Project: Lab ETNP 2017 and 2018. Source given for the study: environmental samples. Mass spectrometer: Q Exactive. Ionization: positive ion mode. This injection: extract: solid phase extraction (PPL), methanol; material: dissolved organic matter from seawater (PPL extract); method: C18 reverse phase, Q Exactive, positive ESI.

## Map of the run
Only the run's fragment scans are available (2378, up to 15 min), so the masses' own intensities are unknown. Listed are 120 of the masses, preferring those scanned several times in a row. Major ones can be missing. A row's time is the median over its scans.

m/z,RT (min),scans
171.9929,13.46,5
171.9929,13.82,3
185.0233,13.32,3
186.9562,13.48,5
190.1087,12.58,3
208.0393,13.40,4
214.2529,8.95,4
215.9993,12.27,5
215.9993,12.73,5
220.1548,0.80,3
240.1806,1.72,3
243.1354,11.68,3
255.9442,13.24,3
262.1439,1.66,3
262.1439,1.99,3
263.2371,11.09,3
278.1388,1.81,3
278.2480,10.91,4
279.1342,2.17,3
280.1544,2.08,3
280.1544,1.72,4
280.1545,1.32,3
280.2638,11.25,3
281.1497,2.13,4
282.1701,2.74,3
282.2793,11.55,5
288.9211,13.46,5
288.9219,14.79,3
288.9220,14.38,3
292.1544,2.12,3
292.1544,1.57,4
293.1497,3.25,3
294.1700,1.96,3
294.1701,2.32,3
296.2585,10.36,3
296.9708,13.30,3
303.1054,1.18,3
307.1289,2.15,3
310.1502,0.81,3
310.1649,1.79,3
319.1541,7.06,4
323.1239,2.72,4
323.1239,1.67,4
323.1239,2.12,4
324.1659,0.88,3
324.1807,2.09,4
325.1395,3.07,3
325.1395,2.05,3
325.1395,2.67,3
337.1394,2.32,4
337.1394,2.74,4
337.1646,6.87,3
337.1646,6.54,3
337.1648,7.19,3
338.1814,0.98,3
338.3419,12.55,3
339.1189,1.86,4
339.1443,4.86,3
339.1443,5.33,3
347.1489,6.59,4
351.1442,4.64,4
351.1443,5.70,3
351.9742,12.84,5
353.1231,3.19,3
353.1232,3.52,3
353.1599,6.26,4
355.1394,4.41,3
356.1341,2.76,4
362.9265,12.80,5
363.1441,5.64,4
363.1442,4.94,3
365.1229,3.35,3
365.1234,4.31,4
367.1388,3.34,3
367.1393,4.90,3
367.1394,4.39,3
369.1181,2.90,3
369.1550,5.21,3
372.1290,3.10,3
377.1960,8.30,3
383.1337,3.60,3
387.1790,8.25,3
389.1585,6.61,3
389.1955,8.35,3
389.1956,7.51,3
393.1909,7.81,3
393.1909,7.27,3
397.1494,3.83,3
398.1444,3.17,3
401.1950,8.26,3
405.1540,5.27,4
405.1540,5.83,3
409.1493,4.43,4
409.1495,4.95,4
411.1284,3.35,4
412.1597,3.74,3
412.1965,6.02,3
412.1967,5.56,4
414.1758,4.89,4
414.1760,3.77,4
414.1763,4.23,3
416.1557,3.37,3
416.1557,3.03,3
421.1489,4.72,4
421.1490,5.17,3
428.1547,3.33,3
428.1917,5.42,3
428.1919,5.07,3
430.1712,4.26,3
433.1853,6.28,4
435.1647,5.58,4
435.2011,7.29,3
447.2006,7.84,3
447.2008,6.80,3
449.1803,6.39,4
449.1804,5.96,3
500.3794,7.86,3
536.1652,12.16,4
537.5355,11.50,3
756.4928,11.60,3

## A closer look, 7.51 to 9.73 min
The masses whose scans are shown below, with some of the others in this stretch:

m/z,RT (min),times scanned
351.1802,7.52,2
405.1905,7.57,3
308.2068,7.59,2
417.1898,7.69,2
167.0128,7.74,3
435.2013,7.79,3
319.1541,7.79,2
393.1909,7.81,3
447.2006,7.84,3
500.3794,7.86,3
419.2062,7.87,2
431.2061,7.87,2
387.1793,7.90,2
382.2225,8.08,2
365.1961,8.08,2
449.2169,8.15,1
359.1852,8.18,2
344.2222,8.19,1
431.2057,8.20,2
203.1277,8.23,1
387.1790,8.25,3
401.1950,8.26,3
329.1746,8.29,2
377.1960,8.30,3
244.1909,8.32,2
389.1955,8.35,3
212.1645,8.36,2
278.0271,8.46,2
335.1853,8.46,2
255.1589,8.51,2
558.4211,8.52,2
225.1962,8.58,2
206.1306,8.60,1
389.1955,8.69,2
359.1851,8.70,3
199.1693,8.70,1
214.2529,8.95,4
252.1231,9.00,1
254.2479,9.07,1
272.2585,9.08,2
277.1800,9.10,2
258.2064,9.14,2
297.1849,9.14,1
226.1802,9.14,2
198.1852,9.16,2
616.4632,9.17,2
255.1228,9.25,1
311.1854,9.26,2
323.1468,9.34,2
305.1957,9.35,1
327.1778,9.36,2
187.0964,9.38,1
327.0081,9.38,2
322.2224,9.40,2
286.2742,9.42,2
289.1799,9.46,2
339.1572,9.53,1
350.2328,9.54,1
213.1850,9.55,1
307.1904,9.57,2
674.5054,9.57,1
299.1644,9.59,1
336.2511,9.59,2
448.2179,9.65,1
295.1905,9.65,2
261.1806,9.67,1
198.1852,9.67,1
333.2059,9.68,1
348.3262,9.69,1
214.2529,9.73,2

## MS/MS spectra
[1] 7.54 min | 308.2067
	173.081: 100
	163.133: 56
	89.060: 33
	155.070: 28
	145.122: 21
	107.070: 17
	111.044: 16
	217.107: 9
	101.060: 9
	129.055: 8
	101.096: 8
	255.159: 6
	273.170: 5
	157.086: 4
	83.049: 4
Composition C14H30NO6+; not identified further. Estimated probability 1.00.
Fragment ions: 89.060 C4H9O2+; 101.060 C5H9O2+; 101.096 C6H13O+; 107.070 C4H11O3+; 111.044 C6H7O2+; 129.055 C6H9O3+; 145.122 C8H17O2+ (loss of C6H13NO4); 155.070 C8H11O3+; 157.086 C8H13O3+; 163.133 C8H19O3+ (loss of C6H11NO3); 255.159 C14H23O4+ (loss of 2 H2O + NH3); 273.170 C14H25O5+ (loss of H2O + NH3)

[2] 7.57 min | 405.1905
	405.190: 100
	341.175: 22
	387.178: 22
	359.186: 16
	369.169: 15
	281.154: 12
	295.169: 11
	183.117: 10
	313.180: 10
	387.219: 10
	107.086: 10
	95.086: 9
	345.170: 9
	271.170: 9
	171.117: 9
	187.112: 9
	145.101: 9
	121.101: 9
C22H29O7+; most likely C22H28O7 as [M+H]+. No structure assigned. Estimated probability 0.86.
Fragment ions: 95.086 C7H11+; 107.086 C8H11+; 121.101 C9H13+; 145.101 C11H13+; 171.117 C13H15+; 183.117 C14H15+; 187.112 C13H15O+; 271.170 C18H23O2+ (loss of C4H6O5); 281.154 C19H21O2+ (loss of C3H8O5); 295.169 C20H23O2+ (loss of C2H6O5); 313.180 C20H25O3+ (loss of C2H4O4); 341.175 C21H25O4+ (loss of CH2O2 + H2O); 345.170 C20H25O5+ (loss of C2H4O2); 359.186 C21H27O5+ (loss of CH2O2); 369.169 C22H25O5+ (loss of 2 H2O); 405.190 C22H29O7+ (precursor)

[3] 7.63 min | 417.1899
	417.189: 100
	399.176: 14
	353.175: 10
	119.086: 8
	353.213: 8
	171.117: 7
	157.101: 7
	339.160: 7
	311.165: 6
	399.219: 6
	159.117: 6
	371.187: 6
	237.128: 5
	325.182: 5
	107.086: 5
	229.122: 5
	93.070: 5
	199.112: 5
Tentative composition C23H29O7+. A better scan would help confirm this. Estimated probability 0.90.
Fragment ions: 93.070 C7H9+; 107.086 C8H11+; 119.086 C9H11+; 157.101 C12H13+; 159.117 C12H15+; 171.117 C13H15+; 199.112 C14H15O+; 229.122 C15H17O2+ (loss of C8H12O5); 237.128 C17H17O+ (loss of C6H12O6); 311.165 C20H23O3+ (loss of C3H6O4); 339.160 C21H23O4+ (loss of C2H6O3); 353.175 C22H25O4+ (loss of CH2O2 + H2O); 371.187 C22H27O5+ (loss of CH2O2); 417.189 C23H29O7+ (precursor)

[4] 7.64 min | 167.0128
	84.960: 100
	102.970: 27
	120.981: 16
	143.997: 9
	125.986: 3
Reads as inorganic or metal-containing ion. Estimated probability 0.80.

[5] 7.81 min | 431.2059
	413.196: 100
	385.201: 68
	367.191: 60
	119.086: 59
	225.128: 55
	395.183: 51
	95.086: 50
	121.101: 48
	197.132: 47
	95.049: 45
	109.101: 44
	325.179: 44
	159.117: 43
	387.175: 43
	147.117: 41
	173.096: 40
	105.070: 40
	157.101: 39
Tentative composition C24H31O7+. Estimated probability 0.88.
Fragment ions: 95.049 C6H7O+; 95.086 C7H11+; 105.070 C8H9+; 109.101 C8H13+; 119.086 C9H11+; 121.101 C9H13+; 147.117 C11H15+; 157.101 C12H13+; 159.117 C12H15+; 173.096 C12H13O+; 197.132 C15H17+; 225.128 C16H17O+; 325.179 C21H25O3+ (loss of C3H6O4); 367.191 C23H27O4+ (loss of CH2O2 + H2O); 385.201 C23H29O5+ (loss of CH2O2); 413.196 C24H29O6+ (loss of H2O)

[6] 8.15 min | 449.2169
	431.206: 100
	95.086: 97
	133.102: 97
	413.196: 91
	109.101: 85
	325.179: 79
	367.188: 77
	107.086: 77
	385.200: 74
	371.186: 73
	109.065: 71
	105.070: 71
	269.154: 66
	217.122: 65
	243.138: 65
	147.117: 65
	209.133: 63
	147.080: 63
C24H33O8+; most likely C24H32O8 as [M+H]+. No structure assigned. Estimated probability 0.83.
Fragment ions: 95.086 C7H11+; 105.070 C8H9+; 107.086 C8H11+; 109.065 C7H9O+; 109.101 C8H13+; 133.102 C10H13+; 147.080 C10H11O+; 147.117 C11H15+; 209.133 C16H17+; 217.122 C14H17O2+; 243.138 C16H19O2+; 269.154 C18H21O2+ (loss of C6H12O6); 325.179 C21H25O3+ (loss of C3H8O5); 371.186 C22H27O5+ (loss of C2H6O3); 413.196 C24H29O6+ (loss of 2 H2O); 431.206 C24H31O7+ (loss of H2O)

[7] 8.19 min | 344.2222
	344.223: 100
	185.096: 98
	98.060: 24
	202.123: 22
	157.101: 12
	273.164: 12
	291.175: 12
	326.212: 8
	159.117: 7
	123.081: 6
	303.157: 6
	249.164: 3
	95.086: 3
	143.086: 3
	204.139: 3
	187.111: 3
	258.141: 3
Composition C21H30NO3+; not identified further. Estimated probability 1.00.
Fragment ions: 98.060 C5H8NO+; 123.081 C8H11O+; 157.101 C12H13+ (loss of C9H17NO3); 159.117 C12H15+ (loss of C9H15NO3); 185.096 C13H13O+ (loss of C8H17NO2); 202.123 C13H16NO+ (loss of C8H14O2); 273.164 C21H21+; 291.175 C21H23O+ (loss of 2 H2O + NH3); 326.212 C21H28NO2+ (loss of H2O); 344.223 C21H30NO3+ (precursor)

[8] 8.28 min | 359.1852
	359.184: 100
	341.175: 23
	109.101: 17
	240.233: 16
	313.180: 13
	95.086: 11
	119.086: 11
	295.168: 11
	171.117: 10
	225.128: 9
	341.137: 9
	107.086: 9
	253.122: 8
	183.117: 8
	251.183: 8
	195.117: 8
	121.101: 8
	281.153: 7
C21H27O5+; most likely C21H26O5 as [M+H]+. No structure assigned. Estimated probability 0.71.
Fragment ions: 95.086 C7H11+; 107.086 C8H11+; 109.101 C8H13+; 119.086 C9H11+; 121.101 C9H13+; 171.117 C13H15+ (loss of C8H12O5); 183.117 C14H15+ (loss of C7H12O5); 195.117 C15H15+ (loss of C6H12O5); 225.128 C16H17O+ (loss of C5H10O4); 253.122 C17H17O2+ (loss of C4H10O3); 281.153 C19H21O2+ (loss of C2H6O3); 313.180 C20H25O3+ (loss of CH2O2); 341.175 C21H25O4+ (loss of H2O); 359.184 C21H27O5+ (precursor)
Candidates for C21H26O5 [M+H]+, with the chance of each: CC(C)C12CC1C1OC13C1(C)CCC4=C(COC4=O)C1CC1OC13C2O, p=0.17; COC1C23OC2CC2C4=C(CCC2(C)C3=CC2OC21C(C)C)C(=O)OC4, p=0.09; CC(C)C12OC1C1OC13C1(C)CCC4=C(COC4=O)C1CC1OC13C2C, p=0.06; CC(C)C12OC1C1CC13C1(C)CCC4=C(COC4=O)C1C1CC3(O1)C2O, p=0.05; CC1CC2(C)C(CC3OC34C(=O)C(C(C)C)CC3OC324)C2=C1C(=O)OC2, p=0.04; other, p=0.59

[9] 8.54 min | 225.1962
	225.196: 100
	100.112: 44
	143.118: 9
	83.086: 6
[M+H]+ of C13H24N2O: Dicyclohexylurea, O=C(NC1CCCCC1)NC1CCCCC1. Estimated probability 0.98.
Fragment ions: 83.086 C6H11+ from *C1CCCCC1; 100.112 C6H14N+ from *NC1CCCCC1; 143.118 C7H15N2O+ from *NC(=O)NC1CCCCC1; 225.196 C13H25N2O+ (precursor)
Candidates for C13H24N2O [M+H]+, with the chance of each: Dicyclohexylurea, O=C(NC1CCCCC1)NC1CCCCC1, p=0.98; other, p=0.02

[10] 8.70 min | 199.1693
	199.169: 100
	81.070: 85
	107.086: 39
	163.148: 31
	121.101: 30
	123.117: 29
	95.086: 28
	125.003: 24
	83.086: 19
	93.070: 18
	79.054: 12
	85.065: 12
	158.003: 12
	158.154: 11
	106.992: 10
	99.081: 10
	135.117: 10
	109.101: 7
Composition C12H23O2+; not identified further. Estimated probability 1.00.
Fragment ions: 79.054 C6H7+; 81.070 C6H9+ (loss of C6H14O2); 83.086 C6H11+ (loss of C6H12O2); 85.065 C5H9O+ (loss of C7H14O); 93.070 C7H9+; 95.086 C7H11+ (loss of C5H12O2); 99.081 C6H11O+ (loss of C6H12O); 107.086 C8H11+; 109.101 C8H13+ (loss of C4H10O2); 121.101 C9H13+; 123.117 C9H15+ (loss of C3H8O2); 135.117 C10H15+; 163.148 C12H19+ (loss of 2 H2O); 199.169 C12H23O2+ (precursor)

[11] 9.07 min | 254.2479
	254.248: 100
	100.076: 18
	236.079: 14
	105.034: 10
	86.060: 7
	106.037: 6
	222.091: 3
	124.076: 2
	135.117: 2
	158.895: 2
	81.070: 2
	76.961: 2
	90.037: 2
Composition C16H32NO+; not identified further. May be an in-source fragment.

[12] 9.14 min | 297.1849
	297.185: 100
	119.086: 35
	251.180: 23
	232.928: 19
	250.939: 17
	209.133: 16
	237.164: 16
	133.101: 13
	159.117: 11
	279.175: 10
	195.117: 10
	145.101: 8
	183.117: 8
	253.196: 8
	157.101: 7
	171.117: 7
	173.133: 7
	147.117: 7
Composition C20H25O2+; not identified further. Estimated probability 0.98.
Fragment ions: 119.086 C9H11+ (loss of C11H14O2); 133.101 C10H13+ (loss of C10H12O2); 145.101 C11H13+ (loss of C9H12O2); 147.117 C11H15+ (loss of C9H10O2); 157.101 C12H13+ (loss of C8H12O2); 159.117 C12H15+ (loss of C8H10O2); 171.117 C13H15+ (loss of C7H10O2); 173.133 C13H17+ (loss of C7H8O2); 183.117 C14H15+ (loss of C6H10O2); 195.117 C15H15+ (loss of C5H10O2); 209.133 C16H17+ (loss of C4H8O2); 237.164 C18H21+ (loss of C2H4O2); 251.180 C19H23+ (loss of CH2O2); 253.196 C19H25+ (loss of CO2); 279.175 C20H23O+ (loss of H2O); 297.185 C20H25O2+ (precursor)

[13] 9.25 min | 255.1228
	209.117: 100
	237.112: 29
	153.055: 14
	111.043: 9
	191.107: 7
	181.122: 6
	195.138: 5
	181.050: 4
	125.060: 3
Composition C13H19O5+; not identified further. Estimated probability 1.00.
Fragment ions: 153.055 C8H9O3+ (loss of C5H10O2); 181.122 C11H17O2+ (loss of C2H2O3); 191.107 C12H15O2+ (loss of CH2O2 + H2O); 209.117 C12H17O3+ (loss of CH2O2); 237.112 C13H17O4+ (loss of H2O)

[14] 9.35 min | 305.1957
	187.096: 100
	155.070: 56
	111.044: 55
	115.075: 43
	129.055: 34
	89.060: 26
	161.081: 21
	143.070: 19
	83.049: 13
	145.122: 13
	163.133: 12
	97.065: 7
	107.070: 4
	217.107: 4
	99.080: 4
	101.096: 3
C15H29O6+; most likely C15H28O6 as [M+H]+. No structure assigned. Estimated probability 1.00. Likely class: Fatty Acyls.
Fragment ions: 83.049 C5H7O+; 89.060 C4H9O2+; 97.065 C6H9O+; 99.080 C6H11O+; 107.070 C4H11O3+ (loss of C11H18O3); 111.044 C6H7O2+; 115.075 C6H11O2+ (loss of C9H18O4); 129.055 C6H9O3+ (loss of C9H20O3); 143.070 C7H11O3+ (loss of C8H18O3); 145.122 C8H17O2+ (loss of C7H12O4); 155.070 C8H11O3+; 161.081 C7H13O4+ (loss of C8H16O2); 163.133 C8H19O3+ (loss of C7H10O3); 187.096 C9H15O4+ (loss of C6H14O2); 217.107 C10H17O5+ (loss of C5H12O)

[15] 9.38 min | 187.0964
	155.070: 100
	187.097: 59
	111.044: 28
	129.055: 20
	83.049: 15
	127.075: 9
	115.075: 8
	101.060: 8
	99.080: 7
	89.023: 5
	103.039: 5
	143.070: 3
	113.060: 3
Composition C9H15O4+; not identified further. Estimated probability 0.99.
Fragment ions: 83.049 C5H7O+ (loss of C4H8O3); 89.023 C3H5O3+ (loss of C6H10O); 99.080 C6H11O+ (loss of C3H4O3); 101.060 C5H9O2+ (loss of C4H6O2); 103.039 C4H7O3+ (loss of C5H8O); 111.044 C6H7O2+ (loss of C3H8O2); 115.075 C6H11O2+ (loss of C3H4O2); 127.075 C7H11O2+ (loss of C2H4O2); 129.055 C6H9O3+ (loss of C3H6O); 155.070 C8H11O3+ (loss of CH4O); 187.097 C9H15O4+ (precursor)

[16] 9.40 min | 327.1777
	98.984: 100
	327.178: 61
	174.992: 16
Comes out with scan 14, and together they fit one molecule, C15H28O6, as [M+H]+ there and [M+Na]+ here. [M+Na]+ of C15H28O6; a weak lead is 6-oxo-6-[2-(2-pentoxyethoxy)ethoxy]hexanoic acid, CCCCCOCCOCCOC(=O)CCCCC(=O)O or something close to it. This ion alone may not settle the call. Estimated probability 0.52.

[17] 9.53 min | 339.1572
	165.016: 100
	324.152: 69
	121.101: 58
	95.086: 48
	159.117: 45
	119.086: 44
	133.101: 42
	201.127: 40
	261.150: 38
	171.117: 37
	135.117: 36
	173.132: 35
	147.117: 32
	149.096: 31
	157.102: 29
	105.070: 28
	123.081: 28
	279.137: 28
Tentative composition C19H24NaO4+. This ion alone may not settle the call. Estimated probability 0.84.
Fragment ions: 95.086 C7H11+; 105.070 C8H9+; 119.086 C9H11+; 121.101 C9H13+; 123.081 C8H11O+; 133.101 C10H13+; 135.117 C10H15+; 147.117 C11H15+ (loss of C8H9NaO4); 149.096 C10H13O+ (loss of C9H11NaO3); 157.102 C12H13+ (loss of C7H11NaO4); 159.117 C12H15+ (loss of C7H9NaO4); 165.016 C6H6NaO4+ (loss of C13H18); 171.117 C13H15+ (loss of C6H9NaO4); 173.132 C13H17+ (loss of C6H7NaO4); 201.127 C14H17O+ (loss of C5H7NaO3); 279.137 C17H20NaO2+ (loss of C2H4O2)

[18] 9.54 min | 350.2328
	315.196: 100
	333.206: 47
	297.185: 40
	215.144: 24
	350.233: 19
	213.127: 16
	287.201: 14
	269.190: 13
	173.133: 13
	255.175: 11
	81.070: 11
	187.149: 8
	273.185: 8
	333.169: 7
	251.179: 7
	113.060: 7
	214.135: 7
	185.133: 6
C20H32NO4+; most likely C20H28O4 as [M+NH4]+. No structure assigned. Estimated probability 0.99.
Fragment ions: 81.070 C6H9+; 113.060 C6H9O2+; 173.133 C13H17+ (loss of C7H15NO4); 185.133 C14H17+ (loss of C6H15NO4); 187.149 C14H19+ (loss of C6H13NO4); 215.144 C15H19O+ (loss of C5H13NO3); 251.179 C19H23+; 255.175 C18H23O+; 269.190 C19H25O+; 273.185 C18H25O2+ (loss of C2H7NO2); 287.201 C19H27O2+ (loss of CH5NO2); 297.185 C20H25O2+ (loss of 2 H2O + NH3); 315.196 C20H27O3+ (loss of H2O + NH3); 333.206 C20H29O4+ (loss of NH3); 350.233 C20H32NO4+ (precursor)

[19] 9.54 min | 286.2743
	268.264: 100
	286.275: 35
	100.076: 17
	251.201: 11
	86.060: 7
C17H36NO2+; most likely C17H35NO2 as [M+H]+. No structure assigned. Estimated probability 0.88.
Fragment ions: 86.060 C4H8NO+; 100.076 C5H10NO+ (loss of C12H26O); 268.264 C17H34NO+ (loss of H2O); 286.275 C17H36NO2+ (precursor)

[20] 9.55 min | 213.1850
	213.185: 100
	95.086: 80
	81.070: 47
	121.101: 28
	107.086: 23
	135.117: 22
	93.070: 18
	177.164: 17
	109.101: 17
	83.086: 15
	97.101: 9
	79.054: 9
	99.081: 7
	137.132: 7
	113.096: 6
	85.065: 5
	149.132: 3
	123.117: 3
C13H25O2+; most likely C13H24O2 as [M+H]+. No structure assigned. Estimated probability 0.89.
Fragment ions: 79.054 C6H7+; 81.070 C6H9+ (loss of C7H16O2); 83.086 C6H11+ (loss of C7H14O2); 85.065 C5H9O+ (loss of C8H16O); 93.070 C7H9+; 95.086 C7H11+ (loss of C6H14O2); 97.101 C7H13+ (loss of C6H12O2); 99.081 C6H11O+ (loss of C7H14O); 107.086 C8H11+; 109.101 C8H13+ (loss of C5H12O2); 113.096 C7H13O+ (loss of C6H12O); 135.117 C10H15+; 137.132 C10H17+ (loss of C3H8O2); 177.164 C13H21+ (loss of 2 H2O); 213.185 C13H25O2+ (precursor)

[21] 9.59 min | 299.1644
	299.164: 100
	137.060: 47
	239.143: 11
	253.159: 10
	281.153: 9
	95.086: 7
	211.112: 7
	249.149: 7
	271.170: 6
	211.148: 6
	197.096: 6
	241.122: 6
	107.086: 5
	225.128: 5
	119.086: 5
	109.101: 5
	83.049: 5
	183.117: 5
Composition C19H23O3+; not identified further. Estimated probability 1.00.
Fragment ions: 83.049 C5H7O+; 95.086 C7H11+; 107.086 C8H11+ (loss of C11H12O3); 109.101 C8H13+ (loss of C11H10O3); 119.086 C9H11+ (loss of C10H12O3); 137.060 C8H9O2+ (loss of C11H14O); 183.117 C14H15+ (loss of C5H8O3); 197.096 C14H13O+ (loss of C5H10O2); 211.112 C15H15O+ (loss of C4H8O2); 211.148 C16H19+ (loss of C3H4O3); 225.128 C16H17O+ (loss of C3H6O2); 239.143 C17H19O+ (loss of C2H4O2); 241.122 C16H17O2+ (loss of C3H6O); 249.149 C15H21O3+ (loss of C4H2); 253.159 C18H21O+ (loss of CH2O2); 271.170 C18H23O2+ (loss of CO); 281.153 C19H21O2+ (loss of H2O); 299.164 C19H23O3+ (precursor)

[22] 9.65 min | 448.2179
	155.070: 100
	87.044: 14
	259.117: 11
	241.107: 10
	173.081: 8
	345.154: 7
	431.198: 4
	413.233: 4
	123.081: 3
[M+NH4]+ of C20H30O10; best candidate, uncertain: CC1CC(=O)OC(C)CC(=O)OC(C)CC(=O)OC(C)CC(=O)OC(C)CC(=O)O1. Estimated probability 0.63.
Fragment ions: 87.044 C4H7O2+; 155.070 C8H11O3+; 173.081 C8H13O4+; 241.107 C12H17O5+; 259.117 C12H19O6+ (loss of C8H15NO4); 345.154 C16H25O8+ (loss of C4H9NO2)
Candidates for C20H30O10 [M+NH4]+, with the chance of each: CC1CC(=O)OC(C)CC(=O)OC(C)CC(=O)OC(C)CC(=O)OC(C)CC(=O)O1, p=0.63; CCC1OC(=O)C(CC)OC(=O)C(CC)OC(=O)C(CC)OC(=O)C(CC)OC1=O, p=0.03; other, p=0.34

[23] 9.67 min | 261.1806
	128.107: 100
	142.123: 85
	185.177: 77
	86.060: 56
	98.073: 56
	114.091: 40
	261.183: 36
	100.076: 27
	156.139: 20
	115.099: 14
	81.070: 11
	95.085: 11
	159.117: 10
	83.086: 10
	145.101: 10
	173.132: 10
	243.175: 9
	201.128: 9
C12H25N2O4+; most likely C12H24N2O4 as [M+H]+. No structure assigned. Estimated probability 0.91.
Fragment ions: 81.070 C6H9+ (loss of C6H16N2O4); 83.086 C6H11+ (loss of C6H14N2O4); 86.060 C4H8NO+ (loss of C8H17NO3); 95.085 C7H11+ (loss of C5H14N2O4); 100.076 C5H10NO+ (loss of C7H15NO3); 114.091 C6H12NO+ (loss of C6H13NO3); 128.107 C7H14NO+ (loss of C5H11NO3); 142.123 C8H16NO+ (loss of C4H9NO3); 145.101 C11H13+; 156.139 C9H18NO+ (loss of C3H7NO3); 261.183 C12H25N2O4+ (precursor)

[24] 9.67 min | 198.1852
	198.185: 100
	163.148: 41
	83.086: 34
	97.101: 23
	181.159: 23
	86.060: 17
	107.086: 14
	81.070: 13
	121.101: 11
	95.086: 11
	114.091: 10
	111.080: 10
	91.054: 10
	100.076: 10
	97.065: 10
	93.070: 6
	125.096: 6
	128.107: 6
Composition C12H24NO+; not identified further. Estimated probability 1.00.
Fragment ions: 81.070 C6H9+ (loss of C6H15NO); 83.086 C6H11+ (loss of C6H13NO); 86.060 C4H8NO+ (loss of C8H16); 91.054 C7H7+; 93.070 C7H9+; 95.086 C7H11+ (loss of C5H13NO); 97.065 C6H9O+ (loss of C6H15N); 97.101 C7H13+ (loss of C5H11NO); 100.076 C5H10NO+ (loss of C7H14); 107.086 C8H11+; 111.080 C7H11O+ (loss of C5H13N); 114.091 C6H12NO+ (loss of C6H12); 121.101 C9H13+; 125.096 C8H13O+ (loss of C4H11N); 128.107 C7H14NO+ (loss of C5H10); 163.148 C12H19+ (loss of H2O + NH3); 181.159 C12H21O+ (loss of NH3); 198.185 C12H24NO+ (precursor)

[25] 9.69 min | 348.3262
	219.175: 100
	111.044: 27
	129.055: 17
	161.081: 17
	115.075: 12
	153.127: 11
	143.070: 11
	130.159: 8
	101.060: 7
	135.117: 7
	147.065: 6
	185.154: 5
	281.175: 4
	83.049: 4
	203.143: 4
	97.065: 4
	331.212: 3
Composition C23H42NO+; not identified further. Estimated probability 0.91. Likely class: Benzene and substituted derivatives.
Fragment ions: 130.159 C8H20N+; 135.117 C10H15+; 153.127 C10H17O+ (loss of C13H25N); 219.175 C15H23O+ (loss of C8H19N)

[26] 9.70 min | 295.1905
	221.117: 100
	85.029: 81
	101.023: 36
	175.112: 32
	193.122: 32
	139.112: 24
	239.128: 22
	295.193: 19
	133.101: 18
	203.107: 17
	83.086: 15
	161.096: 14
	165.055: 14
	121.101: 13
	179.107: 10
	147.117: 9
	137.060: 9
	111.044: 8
Composition C17H27O4+; not identified further. Estimated probability 1.00.
Fragment ions: 83.086 C6H11+; 85.029 C4H5O2+; 101.023 C4H5O3+ (loss of C13H22O); 111.044 C6H7O2+ (loss of C11H20O2); 121.101 C9H13+ (loss of C8H14O4); 133.101 C10H13+ (loss of C7H14O4); 137.060 C8H9O2+ (loss of C9H18O2); 139.112 C9H15O+ (loss of C8H12O3); 147.117 C11H15+ (loss of C6H12O4); 161.096 C11H13O+ (loss of C6H14O3); 165.055 C9H9O3+ (loss of C8H18O); 175.112 C12H15O+ (loss of C5H12O3); 179.107 C11H15O2+ (loss of C6H12O2); 193.122 C12H17O2+ (loss of C5H10O2); 221.117 C13H17O3+ (loss of C4H10O); 239.128 C13H19O4+ (loss of C4H8); 295.193 C17H27O4+ (precursor)

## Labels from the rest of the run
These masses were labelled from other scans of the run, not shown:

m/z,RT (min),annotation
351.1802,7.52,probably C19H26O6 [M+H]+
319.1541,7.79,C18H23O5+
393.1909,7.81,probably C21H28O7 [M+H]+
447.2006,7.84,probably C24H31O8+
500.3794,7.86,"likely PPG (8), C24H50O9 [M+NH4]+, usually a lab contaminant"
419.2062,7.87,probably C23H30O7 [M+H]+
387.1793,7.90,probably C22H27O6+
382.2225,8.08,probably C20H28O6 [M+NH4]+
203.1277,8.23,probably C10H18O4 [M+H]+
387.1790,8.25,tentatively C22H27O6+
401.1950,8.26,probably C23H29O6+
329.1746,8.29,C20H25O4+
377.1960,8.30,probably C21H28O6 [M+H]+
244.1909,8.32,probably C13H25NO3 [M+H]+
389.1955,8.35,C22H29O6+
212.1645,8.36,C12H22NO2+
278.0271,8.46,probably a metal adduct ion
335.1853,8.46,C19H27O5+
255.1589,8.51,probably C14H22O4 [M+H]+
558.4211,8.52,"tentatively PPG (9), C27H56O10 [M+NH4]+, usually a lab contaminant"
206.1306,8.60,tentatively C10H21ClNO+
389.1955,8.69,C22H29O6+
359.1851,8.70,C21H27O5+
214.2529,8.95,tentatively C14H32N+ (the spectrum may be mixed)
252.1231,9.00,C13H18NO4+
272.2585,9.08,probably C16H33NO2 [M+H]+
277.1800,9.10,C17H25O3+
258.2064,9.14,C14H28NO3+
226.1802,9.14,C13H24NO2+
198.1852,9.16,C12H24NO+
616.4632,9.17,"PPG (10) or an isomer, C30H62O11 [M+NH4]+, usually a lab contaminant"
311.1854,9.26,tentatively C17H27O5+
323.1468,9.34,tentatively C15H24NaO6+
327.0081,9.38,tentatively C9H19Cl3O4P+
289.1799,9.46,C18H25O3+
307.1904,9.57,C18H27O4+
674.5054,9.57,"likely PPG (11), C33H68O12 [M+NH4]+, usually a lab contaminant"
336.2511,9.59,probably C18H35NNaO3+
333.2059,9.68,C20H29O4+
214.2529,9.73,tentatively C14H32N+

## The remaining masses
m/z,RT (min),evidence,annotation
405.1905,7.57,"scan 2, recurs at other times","probably C22H28O7 [M+H]+ (perhaps background, or a peak's tail)"
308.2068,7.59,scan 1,C14H30NO6+
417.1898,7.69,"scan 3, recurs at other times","tentatively C23H29O7+ (perhaps background, or a peak's tail)"
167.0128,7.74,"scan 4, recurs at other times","probably an inorganic or metal-containing ion (perhaps background, or a peak's tail)"
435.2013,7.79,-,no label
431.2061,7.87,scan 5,tentatively C24H31O7+
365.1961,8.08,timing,probably [M+H]+ of the molecule that gives 382.2225 (C20H28O6)
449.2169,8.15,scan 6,probably C24H32O8 [M+H]+
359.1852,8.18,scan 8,probably C21H26O5 [M+H]+
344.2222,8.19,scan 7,C21H30NO3+
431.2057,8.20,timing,probably [M+H-H2O]+ of the molecule that gives 449.2169 (C24H32O8)
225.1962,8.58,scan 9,"Dicyclohexylurea, C13H24N2O [M+H]+, usually a lab contaminant"
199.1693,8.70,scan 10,C12H23O2+
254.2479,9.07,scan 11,probably C16H32NO+
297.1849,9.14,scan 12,C20H25O2+
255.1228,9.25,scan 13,C13H19O5+
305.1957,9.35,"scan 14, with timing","probably [M+H]+ of the molecule that gives 327.1778 (C15H28O6), usually a lab contaminant"
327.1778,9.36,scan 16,"tentatively 6-oxo-6-[2-(2-pentoxyethoxy)ethoxy]hexanoic acid or an isomer, C15H28O6 [M+Na]+, usually a lab contaminant"
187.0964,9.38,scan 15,C9H15O4+
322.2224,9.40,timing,"probably [M+NH4]+ of the molecule that gives 327.1778 (C15H28O6), usually a lab contaminant"
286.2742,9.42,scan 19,probably C17H35NO2 [M+H]+
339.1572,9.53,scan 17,tentatively C19H24NaO4+
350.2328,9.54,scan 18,probably C20H28O4 [M+NH4]+
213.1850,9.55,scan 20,probably C13H24O2 [M+H]+
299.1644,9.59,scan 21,C19H23O3+
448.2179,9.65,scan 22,"tentatively CC1CC(=O)OC(C)CC(=O)OC(C)CC(=O)OC(C)CC(=O)OC(C)CC(=O)O1, C20H30O10 [M+NH4]+, usually a lab contaminant"
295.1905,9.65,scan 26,C17H27O4+
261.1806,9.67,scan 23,probably C12H24N2O4 [M+H]+
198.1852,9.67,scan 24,C12H24NO+
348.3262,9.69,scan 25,C23H42NO+

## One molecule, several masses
- At 8.08 min, 2 masses probably come from one molecule, C20H28O6: 382.2225 [M+NH4]+ and 365.1961 [M+H]+.
- At 8.15 min, 2 masses probably come from one molecule, C24H32O8: 449.2169 [M+H]+ and 431.2057 [M+H-H2O]+.
- At 9.36 min, 3 masses probably come from one molecule, tentatively 6-oxo-6-[2-(2-pentoxyethoxy)ethoxy]hexanoic acid or an isomer (C15H28O6), usually a lab contaminant: 327.1778 [M+Na]+, 305.1957 [M+H]+ and 322.2224 [M+NH4]+.